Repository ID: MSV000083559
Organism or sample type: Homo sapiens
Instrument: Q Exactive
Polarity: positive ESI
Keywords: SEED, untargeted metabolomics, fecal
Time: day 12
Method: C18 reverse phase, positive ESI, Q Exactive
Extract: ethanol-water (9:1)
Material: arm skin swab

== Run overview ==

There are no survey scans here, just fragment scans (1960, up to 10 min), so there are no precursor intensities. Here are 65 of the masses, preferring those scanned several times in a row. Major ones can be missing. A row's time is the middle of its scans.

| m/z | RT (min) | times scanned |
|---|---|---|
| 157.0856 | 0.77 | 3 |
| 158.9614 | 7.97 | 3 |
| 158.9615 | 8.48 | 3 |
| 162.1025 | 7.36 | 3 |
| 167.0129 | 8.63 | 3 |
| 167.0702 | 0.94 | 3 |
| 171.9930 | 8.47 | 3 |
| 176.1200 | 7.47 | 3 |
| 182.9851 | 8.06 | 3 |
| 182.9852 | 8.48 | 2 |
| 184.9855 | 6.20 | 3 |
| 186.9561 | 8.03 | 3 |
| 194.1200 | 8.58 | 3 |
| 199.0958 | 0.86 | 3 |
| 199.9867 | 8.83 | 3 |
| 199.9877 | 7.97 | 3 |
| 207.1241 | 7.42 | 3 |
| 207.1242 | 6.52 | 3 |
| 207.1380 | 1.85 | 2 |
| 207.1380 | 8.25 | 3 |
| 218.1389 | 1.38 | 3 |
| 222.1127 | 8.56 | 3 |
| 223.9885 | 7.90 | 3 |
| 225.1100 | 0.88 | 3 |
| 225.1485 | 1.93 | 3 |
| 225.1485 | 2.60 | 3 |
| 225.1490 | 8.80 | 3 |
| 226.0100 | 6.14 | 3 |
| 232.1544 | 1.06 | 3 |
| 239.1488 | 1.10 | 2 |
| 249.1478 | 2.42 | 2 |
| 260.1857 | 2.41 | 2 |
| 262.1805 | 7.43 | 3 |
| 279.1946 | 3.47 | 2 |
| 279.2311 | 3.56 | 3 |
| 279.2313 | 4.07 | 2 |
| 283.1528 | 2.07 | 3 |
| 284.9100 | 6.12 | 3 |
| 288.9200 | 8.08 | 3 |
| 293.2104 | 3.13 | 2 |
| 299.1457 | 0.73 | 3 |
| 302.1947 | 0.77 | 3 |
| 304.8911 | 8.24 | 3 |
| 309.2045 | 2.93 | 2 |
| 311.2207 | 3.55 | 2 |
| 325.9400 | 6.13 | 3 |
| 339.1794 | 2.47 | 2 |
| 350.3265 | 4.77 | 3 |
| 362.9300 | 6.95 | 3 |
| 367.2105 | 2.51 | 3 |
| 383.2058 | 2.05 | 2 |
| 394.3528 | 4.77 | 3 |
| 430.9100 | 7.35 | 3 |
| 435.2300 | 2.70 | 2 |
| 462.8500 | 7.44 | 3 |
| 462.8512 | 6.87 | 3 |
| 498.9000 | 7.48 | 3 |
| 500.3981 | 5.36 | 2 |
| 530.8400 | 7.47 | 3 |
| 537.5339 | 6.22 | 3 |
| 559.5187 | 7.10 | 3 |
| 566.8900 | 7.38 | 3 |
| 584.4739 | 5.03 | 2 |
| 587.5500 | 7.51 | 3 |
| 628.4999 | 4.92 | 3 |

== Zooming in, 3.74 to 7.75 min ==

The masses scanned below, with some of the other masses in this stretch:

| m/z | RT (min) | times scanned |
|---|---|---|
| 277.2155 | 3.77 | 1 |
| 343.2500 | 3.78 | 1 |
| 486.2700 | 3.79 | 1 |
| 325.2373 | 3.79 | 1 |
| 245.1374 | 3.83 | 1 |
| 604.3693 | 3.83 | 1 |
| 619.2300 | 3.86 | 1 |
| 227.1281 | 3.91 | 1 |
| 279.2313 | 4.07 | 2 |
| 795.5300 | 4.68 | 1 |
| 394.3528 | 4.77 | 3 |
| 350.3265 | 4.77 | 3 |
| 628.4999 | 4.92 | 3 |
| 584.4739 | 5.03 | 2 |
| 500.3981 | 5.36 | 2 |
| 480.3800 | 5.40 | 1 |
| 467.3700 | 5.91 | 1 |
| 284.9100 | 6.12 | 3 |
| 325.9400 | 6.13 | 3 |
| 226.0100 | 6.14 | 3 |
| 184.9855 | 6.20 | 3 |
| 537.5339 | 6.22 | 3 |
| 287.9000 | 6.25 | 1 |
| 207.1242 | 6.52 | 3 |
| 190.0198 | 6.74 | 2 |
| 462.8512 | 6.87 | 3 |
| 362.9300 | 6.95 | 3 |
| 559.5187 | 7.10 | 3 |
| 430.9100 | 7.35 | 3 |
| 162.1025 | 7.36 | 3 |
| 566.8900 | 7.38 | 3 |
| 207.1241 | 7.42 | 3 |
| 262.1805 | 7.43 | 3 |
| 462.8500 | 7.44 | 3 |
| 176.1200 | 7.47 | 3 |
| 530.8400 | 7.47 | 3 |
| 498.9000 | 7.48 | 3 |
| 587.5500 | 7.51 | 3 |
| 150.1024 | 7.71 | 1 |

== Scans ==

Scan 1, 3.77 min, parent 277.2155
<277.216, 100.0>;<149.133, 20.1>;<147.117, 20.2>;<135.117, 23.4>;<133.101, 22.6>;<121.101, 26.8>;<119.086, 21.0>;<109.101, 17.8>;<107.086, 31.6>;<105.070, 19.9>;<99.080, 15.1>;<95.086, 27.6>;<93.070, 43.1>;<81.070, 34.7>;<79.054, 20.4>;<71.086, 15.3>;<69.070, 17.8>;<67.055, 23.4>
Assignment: Composition C18H29O2+; not identified further.
Peak assignments: 277.216 = C18H29O2+ (precursor); 149.133 = C11H17+; 147.117 = C11H15+; 135.117 = C10H15+; 133.101 = C10H13+; 121.101 = C9H13+; 119.086 = C9H11+; 109.101 = C8H13+; 107.086 = C8H11+; 105.070 = C8H9+; 99.080 = C6H11O+; 95.086 = C7H11+; 93.070 = C7H9+; 81.070 = C6H9+; 79.054 = C6H7+; 71.086 = C5H11+; 69.070 = C5H9+; 67.055 = C5H7+

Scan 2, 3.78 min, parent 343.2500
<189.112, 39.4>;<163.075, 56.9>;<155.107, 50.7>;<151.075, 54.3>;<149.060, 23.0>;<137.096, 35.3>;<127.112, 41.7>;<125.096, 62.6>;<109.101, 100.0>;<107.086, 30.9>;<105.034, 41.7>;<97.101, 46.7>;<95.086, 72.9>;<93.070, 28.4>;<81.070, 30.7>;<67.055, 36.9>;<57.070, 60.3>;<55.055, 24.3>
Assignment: Composition C19H35O5+; not identified further.
Peak assignments: 189.112 = C9H17O4+; 163.075 = C10H11O2+; 155.107 = C9H15O2+; 151.075 = C9H11O2+; 149.060 = C9H9O2+; 137.096 = C9H13O+; 127.112 = C8H15O+; 125.096 = C8H13O+; 109.101 = C8H13+; 107.086 = C8H11+; 105.034 = C7H5O+; 97.101 = C7H13+; 95.086 = C7H11+; 93.070 = C7H9+; 81.070 = C6H9+; 67.055 = C5H7+; 57.070 = C4H9+; 55.055 = C4H7+

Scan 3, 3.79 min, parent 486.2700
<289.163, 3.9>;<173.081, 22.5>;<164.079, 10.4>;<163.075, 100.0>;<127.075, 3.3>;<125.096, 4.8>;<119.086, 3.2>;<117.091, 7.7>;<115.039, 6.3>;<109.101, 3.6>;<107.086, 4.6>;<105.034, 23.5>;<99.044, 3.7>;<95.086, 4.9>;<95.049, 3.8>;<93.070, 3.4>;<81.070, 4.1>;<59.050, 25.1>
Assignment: Likely formula C24H36O9 ([M+NH4]+, ion C24H40NO9+).
Peak assignments: 173.081 = C8H13O4+; 163.075 = C10H11O2+; 125.096 = C8H13O+; 117.091 = C6H13O2+; 115.039 = C5H7O3+; 107.086 = C8H11+; 105.034 = C7H5O+; 95.086 = C7H11+; 81.070 = C6H9+; 59.050 = C3H7O+

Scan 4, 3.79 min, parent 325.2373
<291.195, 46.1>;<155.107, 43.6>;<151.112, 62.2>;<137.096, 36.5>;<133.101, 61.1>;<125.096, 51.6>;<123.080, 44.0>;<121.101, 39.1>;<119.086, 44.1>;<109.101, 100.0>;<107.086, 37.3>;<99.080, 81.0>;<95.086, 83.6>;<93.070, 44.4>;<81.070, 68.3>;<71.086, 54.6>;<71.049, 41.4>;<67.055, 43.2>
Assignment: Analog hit: FA 18:3;O | [M+H]+ | delta +30.0106 | +CH2O. That gives C19H32O4 ([M+H]+). The link is tentative.
Peak assignments: 155.107 = C9H15O2+; 151.112 = C10H15O+; 137.096 = C9H13O+; 133.101 = C10H13+; 125.096 = C8H13O+; 121.101 = C9H13+; 119.086 = C9H11+; 109.101 = C8H13+; 107.086 = C8H11+; 99.080 = C6H11O+; 95.086 = C7H11+; 93.070 = C7H9+; 81.070 = C6H9+; 71.086 = C5H11+; 71.049 = C4H7O+; 67.055 = C5H7+

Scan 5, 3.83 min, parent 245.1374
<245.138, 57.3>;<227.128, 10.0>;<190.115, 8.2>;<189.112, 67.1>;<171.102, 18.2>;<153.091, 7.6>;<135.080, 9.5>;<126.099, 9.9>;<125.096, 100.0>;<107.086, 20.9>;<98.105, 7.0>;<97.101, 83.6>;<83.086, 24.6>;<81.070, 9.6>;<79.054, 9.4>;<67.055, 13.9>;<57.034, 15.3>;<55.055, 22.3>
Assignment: Composition C12H21O5+; not identified further.
Peak assignments: 245.138 = C12H21O5+ (precursor); 227.128 = C12H19O4+ loss of H2O; 189.112 = C9H17O4+ loss of C3H4O; 171.102 = C9H15O3+ loss of C3H6O2; 153.091 = C9H13O2+ loss of C3H8O3; 135.080 = C9H11O+; 125.096 = C8H13O+; 107.086 = C8H11+; 97.101 = C7H13+; 83.086 = C6H11+; 81.070 = C6H9+; 79.054 = C6H7+; 67.055 = C5H7+; 57.034 = C3H5O+; 55.055 = C4H7+

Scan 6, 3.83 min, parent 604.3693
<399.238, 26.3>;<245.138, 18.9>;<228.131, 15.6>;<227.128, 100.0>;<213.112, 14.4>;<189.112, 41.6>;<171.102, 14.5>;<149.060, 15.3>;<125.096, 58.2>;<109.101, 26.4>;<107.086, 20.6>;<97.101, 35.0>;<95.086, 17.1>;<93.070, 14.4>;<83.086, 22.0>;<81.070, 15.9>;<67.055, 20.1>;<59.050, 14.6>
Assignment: Likely formula C30H50O11 ([M+NH4]+, ion C30H54NO11+).
Peak assignments: 399.238 = C21H35O7+; 245.138 = C12H21O5+; 227.128 = C12H19O4+; 213.112 = C11H17O4+; 189.112 = C9H17O4+; 171.102 = C9H15O3+; 149.060 = C9H9O2+; 125.096 = C8H13O+; 109.101 = C8H13+; 107.086 = C8H11+; 97.101 = C7H13+; 95.086 = C7H11+; 93.070 = C7H9+; 83.086 = C6H11+; 81.070 = C6H9+; 67.055 = C5H7+; 59.050 = C3H7O+

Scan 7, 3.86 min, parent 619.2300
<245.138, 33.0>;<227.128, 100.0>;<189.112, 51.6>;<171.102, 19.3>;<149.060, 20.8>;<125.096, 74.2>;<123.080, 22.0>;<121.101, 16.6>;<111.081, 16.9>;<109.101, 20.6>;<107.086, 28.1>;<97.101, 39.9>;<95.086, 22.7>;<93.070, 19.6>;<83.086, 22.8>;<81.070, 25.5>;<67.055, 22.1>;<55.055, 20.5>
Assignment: Fragments with one fitting formula: 171.102 C9H15O3+, 121.101 C9H13+, 109.101 C8H13+, 107.086 C8H11+, 97.101 C7H13+, 95.086 C7H11+, 93.070 C7H9+, 83.086 C6H11+, 81.070 C6H9+, 67.055 C5H7+, 55.055 C4H7+. Tentative formulas, best first: C21H39N4O17+ 0.14; C20H43O21+ 0.10.

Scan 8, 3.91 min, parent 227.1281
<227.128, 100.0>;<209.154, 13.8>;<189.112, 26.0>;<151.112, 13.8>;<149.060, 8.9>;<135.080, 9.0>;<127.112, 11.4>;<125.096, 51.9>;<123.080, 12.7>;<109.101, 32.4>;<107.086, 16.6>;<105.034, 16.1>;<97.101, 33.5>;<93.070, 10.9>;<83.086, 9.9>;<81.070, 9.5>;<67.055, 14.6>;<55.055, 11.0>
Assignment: Composition C12H19O4+; not identified further. Possibly formed in the source.
Peak assignments: 227.128 = C12H19O4+ (precursor); 189.112 = C9H17O4+ loss of C3H2; 151.112 = C10H15O+ loss of C2H4O3; 149.060 = C9H9O2+; 135.080 = C9H11O+ loss of C3H8O3; 127.112 = C8H15O+; 125.096 = C8H13O+; 109.101 = C8H13+; 107.086 = C8H11+; 105.034 = C7H5O+; 97.101 = C7H13+; 93.070 = C7H9+; 83.086 = C6H11+; 81.070 = C6H9+; 67.055 = C5H7+; 55.055 = C4H7+

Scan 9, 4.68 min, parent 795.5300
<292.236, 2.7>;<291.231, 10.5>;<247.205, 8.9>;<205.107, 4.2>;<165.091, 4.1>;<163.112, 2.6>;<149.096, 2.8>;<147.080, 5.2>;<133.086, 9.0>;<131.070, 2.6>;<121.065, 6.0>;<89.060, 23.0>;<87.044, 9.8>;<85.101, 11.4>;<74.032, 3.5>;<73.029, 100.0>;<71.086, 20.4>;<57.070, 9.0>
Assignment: Ion formula probably C40H76NO14+. What was isolated is the M+1 isotope of that ion.

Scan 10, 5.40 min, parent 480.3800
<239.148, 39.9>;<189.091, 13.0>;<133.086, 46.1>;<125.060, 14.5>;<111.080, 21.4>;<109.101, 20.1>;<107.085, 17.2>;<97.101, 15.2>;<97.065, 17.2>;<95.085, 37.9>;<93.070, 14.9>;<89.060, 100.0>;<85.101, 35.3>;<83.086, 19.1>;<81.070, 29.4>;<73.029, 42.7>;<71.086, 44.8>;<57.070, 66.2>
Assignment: Fragments with one fitting formula: 133.086 C6H13O3+, 109.101 C8H13+, 107.085 C8H11+, 97.101 C7H13+, 95.085 C7H11+, 93.070 C7H9+, 89.060 C4H9O2+, 85.101 C6H13+, 83.086 C6H11+, 81.070 C6H9+, 73.029 C3H5O2+, 71.086 C5H11+, 57.070 C4H9+. Possible markers: 133.086 (polyethylene glycol unit), 89.060 (polyethylene glycol unit).

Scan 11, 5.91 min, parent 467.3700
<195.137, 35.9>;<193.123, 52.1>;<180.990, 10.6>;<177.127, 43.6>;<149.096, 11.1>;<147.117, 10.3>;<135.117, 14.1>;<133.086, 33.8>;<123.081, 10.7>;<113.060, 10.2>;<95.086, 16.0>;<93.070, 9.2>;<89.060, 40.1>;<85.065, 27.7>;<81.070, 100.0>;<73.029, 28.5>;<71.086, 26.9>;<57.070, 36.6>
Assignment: Fragments with one fitting formula: 149.096 C10H13O+, 147.117 C11H15+, 135.117 C10H15+, 113.060 C6H9O2+, 95.086 C7H11+, 93.070 C7H9+, 89.060 C4H9O2+, 85.065 C5H9O+, 81.070 C6H9+, 73.029 C3H5O2+, 71.086 C5H11+, 57.070 C4H9+. Possible markers: 89.060 (polyethylene glycol unit).

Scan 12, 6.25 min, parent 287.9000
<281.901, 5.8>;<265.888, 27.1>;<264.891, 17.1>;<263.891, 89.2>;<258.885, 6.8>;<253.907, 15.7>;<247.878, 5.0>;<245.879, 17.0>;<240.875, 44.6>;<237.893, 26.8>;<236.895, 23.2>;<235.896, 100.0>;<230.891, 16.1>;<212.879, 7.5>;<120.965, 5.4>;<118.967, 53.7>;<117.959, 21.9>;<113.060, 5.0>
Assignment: Likely inorganic or metal-containing ion.

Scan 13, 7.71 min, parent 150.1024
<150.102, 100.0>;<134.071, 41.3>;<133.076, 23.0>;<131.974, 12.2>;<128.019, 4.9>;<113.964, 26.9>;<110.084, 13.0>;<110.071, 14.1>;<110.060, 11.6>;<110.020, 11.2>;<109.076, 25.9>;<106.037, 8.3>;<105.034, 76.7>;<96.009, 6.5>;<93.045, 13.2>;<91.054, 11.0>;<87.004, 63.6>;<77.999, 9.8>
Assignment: Composition C8H12N3+; not identified further.

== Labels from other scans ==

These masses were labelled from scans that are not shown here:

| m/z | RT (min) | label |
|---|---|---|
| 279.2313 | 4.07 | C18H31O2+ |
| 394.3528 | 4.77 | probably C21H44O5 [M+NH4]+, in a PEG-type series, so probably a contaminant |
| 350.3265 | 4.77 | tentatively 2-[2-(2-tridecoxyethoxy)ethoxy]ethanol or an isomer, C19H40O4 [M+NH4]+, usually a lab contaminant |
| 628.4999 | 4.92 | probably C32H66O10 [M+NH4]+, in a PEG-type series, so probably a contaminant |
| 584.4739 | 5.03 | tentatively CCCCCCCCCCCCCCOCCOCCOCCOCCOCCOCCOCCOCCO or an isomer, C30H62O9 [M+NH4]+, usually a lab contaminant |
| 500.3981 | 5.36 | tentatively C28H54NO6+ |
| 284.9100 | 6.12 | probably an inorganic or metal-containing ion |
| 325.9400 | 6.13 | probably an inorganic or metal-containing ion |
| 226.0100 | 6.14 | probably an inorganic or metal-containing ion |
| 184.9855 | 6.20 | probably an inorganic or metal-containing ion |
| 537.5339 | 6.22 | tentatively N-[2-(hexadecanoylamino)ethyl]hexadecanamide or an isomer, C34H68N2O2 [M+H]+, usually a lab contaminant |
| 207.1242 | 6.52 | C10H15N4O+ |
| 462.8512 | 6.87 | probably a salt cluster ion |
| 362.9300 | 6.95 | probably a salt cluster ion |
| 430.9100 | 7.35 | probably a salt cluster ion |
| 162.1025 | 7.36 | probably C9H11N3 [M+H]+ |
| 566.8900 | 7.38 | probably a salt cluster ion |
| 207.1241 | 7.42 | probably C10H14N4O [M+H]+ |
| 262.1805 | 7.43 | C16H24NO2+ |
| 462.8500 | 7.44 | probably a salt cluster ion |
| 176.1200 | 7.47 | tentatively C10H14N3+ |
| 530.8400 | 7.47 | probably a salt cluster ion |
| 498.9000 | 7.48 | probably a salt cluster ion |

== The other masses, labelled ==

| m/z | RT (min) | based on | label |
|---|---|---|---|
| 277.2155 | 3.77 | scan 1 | C18H29O2+ |
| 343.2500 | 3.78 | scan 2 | C19H35O5+ |
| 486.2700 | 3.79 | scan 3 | probably C24H36O9 [M+NH4]+ |
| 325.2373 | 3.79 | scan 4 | probably C19H32O4 [M+H]+ |
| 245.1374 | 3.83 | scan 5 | C12H21O5+ |
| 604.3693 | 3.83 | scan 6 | probably C30H50O11 [M+NH4]+ |
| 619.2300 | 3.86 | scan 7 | unknown |
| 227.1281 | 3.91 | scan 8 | C12H19O4+ |
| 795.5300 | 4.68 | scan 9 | perhaps an isotope peak of C40H76NO14+ |
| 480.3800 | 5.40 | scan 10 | unknown |
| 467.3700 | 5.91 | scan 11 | unknown |
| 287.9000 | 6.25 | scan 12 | probably an inorganic or metal-containing ion |
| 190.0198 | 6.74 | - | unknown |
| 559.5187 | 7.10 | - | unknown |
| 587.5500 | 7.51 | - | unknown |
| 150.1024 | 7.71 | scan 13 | probably C8H12N3+ |